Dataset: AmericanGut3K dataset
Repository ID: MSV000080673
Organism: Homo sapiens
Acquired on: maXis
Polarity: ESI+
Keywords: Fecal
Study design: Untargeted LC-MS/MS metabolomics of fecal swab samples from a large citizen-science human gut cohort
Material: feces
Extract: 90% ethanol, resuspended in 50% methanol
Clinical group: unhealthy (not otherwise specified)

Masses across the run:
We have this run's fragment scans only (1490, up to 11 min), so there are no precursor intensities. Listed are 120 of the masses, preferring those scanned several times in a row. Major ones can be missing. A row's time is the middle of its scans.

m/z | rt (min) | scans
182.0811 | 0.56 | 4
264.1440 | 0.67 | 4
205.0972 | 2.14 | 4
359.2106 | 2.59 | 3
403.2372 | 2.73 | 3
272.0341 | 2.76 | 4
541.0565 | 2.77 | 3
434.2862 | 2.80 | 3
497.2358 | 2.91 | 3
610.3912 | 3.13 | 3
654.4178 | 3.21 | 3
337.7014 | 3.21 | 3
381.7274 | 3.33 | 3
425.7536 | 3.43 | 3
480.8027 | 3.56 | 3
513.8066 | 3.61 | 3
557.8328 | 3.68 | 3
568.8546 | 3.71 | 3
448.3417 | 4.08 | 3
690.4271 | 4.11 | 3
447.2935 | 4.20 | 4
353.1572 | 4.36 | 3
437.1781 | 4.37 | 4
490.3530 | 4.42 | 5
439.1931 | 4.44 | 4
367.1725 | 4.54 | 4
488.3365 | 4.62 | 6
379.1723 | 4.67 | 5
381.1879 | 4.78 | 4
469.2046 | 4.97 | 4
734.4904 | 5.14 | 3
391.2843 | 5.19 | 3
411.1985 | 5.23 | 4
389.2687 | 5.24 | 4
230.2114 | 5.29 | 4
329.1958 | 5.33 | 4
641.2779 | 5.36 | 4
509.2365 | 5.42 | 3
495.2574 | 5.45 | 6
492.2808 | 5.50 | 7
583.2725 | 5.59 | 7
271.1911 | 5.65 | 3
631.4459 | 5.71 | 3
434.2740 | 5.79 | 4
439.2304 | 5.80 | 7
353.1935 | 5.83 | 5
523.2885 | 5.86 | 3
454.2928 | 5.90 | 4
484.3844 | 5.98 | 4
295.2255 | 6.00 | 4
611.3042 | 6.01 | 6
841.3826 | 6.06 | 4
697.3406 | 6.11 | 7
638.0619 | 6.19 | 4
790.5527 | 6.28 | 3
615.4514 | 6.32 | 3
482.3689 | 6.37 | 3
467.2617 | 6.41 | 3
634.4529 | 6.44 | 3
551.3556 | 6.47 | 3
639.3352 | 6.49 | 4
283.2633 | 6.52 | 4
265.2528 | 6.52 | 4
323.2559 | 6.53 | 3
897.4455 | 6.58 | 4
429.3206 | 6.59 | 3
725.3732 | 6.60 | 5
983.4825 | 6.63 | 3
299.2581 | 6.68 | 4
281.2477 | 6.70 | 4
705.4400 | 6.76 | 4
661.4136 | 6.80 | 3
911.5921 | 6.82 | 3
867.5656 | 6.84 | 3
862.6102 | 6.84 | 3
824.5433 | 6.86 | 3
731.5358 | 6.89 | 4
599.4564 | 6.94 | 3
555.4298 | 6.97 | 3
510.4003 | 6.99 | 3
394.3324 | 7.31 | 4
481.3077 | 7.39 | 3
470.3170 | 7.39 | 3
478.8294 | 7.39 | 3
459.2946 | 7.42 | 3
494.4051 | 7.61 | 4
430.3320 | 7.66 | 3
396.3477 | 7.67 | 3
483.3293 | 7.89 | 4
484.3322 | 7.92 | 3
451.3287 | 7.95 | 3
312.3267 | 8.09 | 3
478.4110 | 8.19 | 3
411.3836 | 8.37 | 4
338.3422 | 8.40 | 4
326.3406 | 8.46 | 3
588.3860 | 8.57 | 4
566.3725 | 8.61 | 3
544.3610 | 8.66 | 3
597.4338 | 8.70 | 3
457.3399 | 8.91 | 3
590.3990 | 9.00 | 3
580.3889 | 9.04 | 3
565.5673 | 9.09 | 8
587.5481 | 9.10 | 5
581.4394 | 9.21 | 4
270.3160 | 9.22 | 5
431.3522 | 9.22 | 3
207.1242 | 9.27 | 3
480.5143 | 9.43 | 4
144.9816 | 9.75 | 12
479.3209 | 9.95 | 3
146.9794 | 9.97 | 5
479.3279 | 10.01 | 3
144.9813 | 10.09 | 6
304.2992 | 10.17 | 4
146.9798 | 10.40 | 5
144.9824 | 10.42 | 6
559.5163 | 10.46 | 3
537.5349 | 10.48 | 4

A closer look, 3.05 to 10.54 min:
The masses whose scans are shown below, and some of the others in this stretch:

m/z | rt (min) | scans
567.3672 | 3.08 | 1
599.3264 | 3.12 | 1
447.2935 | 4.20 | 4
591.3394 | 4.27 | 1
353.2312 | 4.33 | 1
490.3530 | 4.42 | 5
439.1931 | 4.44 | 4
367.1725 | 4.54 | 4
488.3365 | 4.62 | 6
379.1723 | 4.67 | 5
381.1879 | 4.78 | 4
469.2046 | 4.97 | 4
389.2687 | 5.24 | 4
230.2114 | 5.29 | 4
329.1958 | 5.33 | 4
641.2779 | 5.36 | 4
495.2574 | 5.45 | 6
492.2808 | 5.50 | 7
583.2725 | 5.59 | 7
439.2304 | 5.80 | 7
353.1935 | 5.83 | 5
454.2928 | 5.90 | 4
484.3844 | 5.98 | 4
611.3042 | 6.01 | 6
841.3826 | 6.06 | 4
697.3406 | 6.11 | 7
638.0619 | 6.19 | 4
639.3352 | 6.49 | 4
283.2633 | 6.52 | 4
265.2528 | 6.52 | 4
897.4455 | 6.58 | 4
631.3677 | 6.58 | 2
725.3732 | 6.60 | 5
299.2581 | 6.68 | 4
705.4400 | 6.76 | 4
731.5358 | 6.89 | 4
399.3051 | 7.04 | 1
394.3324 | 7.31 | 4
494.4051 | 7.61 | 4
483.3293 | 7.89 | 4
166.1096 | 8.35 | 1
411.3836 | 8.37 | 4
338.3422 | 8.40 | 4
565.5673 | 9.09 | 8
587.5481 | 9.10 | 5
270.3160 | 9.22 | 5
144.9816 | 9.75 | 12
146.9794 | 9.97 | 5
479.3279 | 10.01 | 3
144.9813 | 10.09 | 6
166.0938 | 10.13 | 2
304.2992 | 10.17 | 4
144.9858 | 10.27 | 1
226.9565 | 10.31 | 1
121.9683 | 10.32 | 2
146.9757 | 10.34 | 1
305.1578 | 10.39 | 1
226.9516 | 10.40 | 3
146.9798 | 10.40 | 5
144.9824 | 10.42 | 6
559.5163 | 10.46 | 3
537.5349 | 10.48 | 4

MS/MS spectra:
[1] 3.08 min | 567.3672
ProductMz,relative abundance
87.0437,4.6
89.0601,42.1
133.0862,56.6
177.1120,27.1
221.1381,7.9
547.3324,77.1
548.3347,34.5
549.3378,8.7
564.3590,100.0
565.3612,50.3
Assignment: By mass alone: 133.0862 C6H13O3+, 89.0601 C4H9O2+. Possible markers: 133.0862 (polyethylene glycol unit), 89.0601 (polyethylene glycol unit).

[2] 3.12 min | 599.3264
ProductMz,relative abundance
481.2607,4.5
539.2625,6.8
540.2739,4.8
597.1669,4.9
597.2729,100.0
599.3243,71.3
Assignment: Best ion formula, uncertain: C25H52NaO14+. Another ion of the same compound would help confirm this.

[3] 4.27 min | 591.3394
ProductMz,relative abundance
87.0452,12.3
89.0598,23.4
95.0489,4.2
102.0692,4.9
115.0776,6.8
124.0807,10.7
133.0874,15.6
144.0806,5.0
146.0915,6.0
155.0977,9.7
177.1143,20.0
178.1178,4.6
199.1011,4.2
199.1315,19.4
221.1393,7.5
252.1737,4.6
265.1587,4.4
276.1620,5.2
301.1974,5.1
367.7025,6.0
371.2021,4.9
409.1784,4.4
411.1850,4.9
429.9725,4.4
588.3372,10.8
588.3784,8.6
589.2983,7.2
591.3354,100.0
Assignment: By mass alone: 146.0915 C5H12N3O2+, 144.0806 C10H10N+, 89.0598 C4H9O2+. Possible markers: 89.0598 (polyethylene glycol unit).

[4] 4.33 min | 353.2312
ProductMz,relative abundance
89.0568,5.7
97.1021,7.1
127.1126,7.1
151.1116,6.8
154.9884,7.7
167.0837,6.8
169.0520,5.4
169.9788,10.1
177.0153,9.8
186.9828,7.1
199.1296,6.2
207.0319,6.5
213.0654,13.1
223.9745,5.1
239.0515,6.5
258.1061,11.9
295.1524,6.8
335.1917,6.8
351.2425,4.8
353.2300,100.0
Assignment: Best ion formula, uncertain: C20H33O5+. A better scan would help confirm this.

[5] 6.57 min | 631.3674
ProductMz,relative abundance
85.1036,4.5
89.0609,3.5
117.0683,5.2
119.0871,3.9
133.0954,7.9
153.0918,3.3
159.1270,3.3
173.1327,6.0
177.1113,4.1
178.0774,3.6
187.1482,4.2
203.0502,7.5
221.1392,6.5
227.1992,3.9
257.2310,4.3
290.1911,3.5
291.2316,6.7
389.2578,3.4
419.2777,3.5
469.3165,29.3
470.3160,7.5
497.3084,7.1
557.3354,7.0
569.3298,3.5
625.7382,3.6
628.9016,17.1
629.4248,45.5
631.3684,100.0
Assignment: Best ion formula, uncertain: C30H56NaO12+.

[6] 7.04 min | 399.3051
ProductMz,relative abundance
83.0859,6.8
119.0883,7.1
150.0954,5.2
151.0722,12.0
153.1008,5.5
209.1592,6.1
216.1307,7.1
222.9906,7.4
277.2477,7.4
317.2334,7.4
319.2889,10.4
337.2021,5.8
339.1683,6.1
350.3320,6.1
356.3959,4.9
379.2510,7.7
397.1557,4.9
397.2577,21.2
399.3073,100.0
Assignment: Best ion formula, uncertain: C21H44NaO5+. Another ion of the same compound would help confirm this.

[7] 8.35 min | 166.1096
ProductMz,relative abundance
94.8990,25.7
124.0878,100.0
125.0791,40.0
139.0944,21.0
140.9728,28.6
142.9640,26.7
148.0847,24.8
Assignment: Best ion formula, uncertain: C7H12N5+. This spectrum alone may not be enough to confirm it.

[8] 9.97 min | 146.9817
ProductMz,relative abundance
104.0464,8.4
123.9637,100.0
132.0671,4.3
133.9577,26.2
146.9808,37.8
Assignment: Reads as inorganic or metal-containing ion.

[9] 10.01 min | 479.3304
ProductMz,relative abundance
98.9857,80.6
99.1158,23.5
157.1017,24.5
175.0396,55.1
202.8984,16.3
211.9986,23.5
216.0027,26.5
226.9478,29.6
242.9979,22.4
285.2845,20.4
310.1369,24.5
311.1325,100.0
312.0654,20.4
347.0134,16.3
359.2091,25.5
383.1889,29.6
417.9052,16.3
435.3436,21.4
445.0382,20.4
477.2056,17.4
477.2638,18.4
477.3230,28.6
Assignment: By mass alone: 157.1017 C12H13+, 99.1158 C7H15+.

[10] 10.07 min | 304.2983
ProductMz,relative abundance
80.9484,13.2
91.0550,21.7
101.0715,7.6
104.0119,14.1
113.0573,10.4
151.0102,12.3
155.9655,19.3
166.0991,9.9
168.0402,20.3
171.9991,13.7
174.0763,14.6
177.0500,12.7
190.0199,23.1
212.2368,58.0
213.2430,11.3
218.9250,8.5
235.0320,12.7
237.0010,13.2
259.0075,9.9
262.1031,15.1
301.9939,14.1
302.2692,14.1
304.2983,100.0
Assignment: Best ion formula, uncertain: C21H38N+.

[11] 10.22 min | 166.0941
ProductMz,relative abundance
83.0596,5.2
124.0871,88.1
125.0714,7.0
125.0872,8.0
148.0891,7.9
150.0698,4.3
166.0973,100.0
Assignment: By mass alone: 83.0596 C4H7N2+.

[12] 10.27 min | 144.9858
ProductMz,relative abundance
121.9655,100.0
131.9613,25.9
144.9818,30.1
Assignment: Best ion formula, uncertain: C5H2N2NaS+. Much of the strong signal is not assigned to this ion.

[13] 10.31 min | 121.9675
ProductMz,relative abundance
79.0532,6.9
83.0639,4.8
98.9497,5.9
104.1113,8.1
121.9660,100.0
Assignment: Reads as inorganic or metal-containing ion. A better scan would help confirm this.

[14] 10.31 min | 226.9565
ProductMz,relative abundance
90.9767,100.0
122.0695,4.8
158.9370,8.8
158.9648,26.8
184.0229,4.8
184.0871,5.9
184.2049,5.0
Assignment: Reads as inorganic or metal-containing ion. A better scan would help confirm this.

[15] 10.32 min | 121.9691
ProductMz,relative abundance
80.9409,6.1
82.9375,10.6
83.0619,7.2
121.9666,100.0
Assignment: Reads as inorganic or metal-containing ion. A better scan would help confirm this.

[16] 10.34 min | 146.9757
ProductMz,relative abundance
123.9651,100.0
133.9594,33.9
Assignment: Reads as inorganic or metal-containing ion.

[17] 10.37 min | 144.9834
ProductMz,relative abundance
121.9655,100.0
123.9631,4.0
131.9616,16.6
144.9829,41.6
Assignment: Best ion formula, uncertain: C5H2N2NaS+. A better scan would help confirm this. Much of the strong signal is not assigned to this ion.

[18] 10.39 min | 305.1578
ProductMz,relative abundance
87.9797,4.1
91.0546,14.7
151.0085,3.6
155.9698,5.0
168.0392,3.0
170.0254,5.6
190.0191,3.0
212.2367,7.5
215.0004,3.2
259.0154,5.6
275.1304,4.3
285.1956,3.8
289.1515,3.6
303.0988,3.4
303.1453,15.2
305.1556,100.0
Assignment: By mass alone: 168.0392 C6H6N3O3+, 91.0546 C7H7+. Possible markers: 91.0546 (benzyl or tropylium).

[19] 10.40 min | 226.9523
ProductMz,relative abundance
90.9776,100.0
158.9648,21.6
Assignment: Reads as salt cluster ion.

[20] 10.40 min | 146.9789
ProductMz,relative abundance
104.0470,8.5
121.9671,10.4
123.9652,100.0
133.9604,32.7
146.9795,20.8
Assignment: Reads as inorganic or metal-containing ion.

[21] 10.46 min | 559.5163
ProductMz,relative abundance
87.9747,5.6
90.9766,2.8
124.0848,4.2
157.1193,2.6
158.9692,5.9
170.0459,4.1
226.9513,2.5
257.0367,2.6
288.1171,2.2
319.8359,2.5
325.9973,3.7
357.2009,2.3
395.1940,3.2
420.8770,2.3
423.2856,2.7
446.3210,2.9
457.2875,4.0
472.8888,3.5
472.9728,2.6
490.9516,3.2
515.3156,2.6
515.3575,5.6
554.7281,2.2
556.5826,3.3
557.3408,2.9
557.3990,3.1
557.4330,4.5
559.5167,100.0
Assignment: Best ion formula, uncertain: C34H68N2NaO2+. Another ion of the same compound would help confirm this.

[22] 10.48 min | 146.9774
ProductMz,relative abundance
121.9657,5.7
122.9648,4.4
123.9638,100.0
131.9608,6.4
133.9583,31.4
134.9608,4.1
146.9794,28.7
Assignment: Reads as inorganic or metal-containing ion.

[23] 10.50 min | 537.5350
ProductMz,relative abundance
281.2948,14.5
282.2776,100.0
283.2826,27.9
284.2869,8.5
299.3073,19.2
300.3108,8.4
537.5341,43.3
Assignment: Likely formula C34H68N2O2 ([M+H]+, ion C34H69N2O2+). A better scan would help confirm this.
Peak assignments: 537.5341: C34H69N2O2+ precursor | 282.2776: C18H36NO+ | 281.2948: C18H37N2+
Structure candidates for C34H68N2O2 [M+H]+, most likely first: 45% N-[2-(hexadecanoylamino)ethyl]hexadecanamide, CCCCCCCCCCCCCCCC(=O)NCCNC(=O)CCCCCCCCCCCCCCC | 55% other

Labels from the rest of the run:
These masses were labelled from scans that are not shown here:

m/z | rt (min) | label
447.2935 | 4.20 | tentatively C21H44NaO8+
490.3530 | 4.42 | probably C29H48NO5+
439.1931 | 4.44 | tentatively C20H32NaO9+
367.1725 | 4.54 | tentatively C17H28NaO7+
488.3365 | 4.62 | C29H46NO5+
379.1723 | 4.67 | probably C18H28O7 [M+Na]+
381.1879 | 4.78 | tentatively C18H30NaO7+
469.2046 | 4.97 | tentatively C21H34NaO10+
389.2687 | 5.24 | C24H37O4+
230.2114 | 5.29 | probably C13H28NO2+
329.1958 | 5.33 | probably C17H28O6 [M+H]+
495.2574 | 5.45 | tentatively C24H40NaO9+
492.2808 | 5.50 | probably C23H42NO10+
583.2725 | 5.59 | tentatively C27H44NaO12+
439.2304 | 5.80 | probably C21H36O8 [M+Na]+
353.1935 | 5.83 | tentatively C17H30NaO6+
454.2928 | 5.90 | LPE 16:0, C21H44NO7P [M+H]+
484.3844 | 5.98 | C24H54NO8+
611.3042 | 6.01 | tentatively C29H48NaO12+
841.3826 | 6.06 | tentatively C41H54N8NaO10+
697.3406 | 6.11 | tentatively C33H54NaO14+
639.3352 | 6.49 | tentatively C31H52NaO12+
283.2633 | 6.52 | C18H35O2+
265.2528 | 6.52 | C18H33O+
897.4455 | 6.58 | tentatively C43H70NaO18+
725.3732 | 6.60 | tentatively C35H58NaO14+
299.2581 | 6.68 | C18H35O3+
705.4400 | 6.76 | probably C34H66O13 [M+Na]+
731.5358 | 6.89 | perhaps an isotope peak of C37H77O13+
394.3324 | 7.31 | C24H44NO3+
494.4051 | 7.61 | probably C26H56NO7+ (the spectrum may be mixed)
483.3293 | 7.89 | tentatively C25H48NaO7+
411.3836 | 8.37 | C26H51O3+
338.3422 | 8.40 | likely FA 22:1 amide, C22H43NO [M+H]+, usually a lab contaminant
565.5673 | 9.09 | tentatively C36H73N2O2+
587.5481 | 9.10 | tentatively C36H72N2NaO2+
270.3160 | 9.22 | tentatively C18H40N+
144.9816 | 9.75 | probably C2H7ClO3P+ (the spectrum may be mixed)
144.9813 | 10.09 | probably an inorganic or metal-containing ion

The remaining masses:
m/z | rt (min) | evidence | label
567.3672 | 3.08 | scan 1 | no label
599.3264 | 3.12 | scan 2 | tentatively C25H52NaO14+
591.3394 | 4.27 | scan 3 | no label
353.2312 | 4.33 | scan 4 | tentatively C20H33O5+
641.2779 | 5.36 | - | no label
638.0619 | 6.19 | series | probably a PEG-type polymer or detergent, in a series 44.026 Da apart in neutral mass
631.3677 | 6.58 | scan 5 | tentatively C30H56NaO12+
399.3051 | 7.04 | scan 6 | tentatively C21H44NaO5+
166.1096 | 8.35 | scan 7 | tentatively C7H12N5+
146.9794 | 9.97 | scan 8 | probably an inorganic or metal-containing ion
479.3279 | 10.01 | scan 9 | no label
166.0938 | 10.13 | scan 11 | no label
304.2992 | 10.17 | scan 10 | tentatively C21H38N+
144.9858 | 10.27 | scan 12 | tentatively C5H2N2NaS+ (the spectrum may be mixed)
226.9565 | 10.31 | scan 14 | probably an inorganic or metal-containing ion
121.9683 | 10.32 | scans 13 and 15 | probably an inorganic or metal-containing ion
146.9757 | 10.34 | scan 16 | probably an inorganic or metal-containing ion
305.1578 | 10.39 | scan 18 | no label
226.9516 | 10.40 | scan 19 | probably a salt cluster ion
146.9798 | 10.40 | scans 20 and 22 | probably an inorganic or metal-containing ion
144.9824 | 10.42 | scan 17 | tentatively C5H2N2NaS+ (the spectrum may be mixed)
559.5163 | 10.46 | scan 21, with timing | probably [M+Na]+ of the molecule that gives 537.5349 (C34H68N2O2)
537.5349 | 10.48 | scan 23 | probably C34H68N2O2 [M+H]+

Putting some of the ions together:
- At 10.48 min, 2 masses probably come from one molecule, C34H68N2O2: 537.5349 [M+H]+ and 559.5163 [M+Na]+.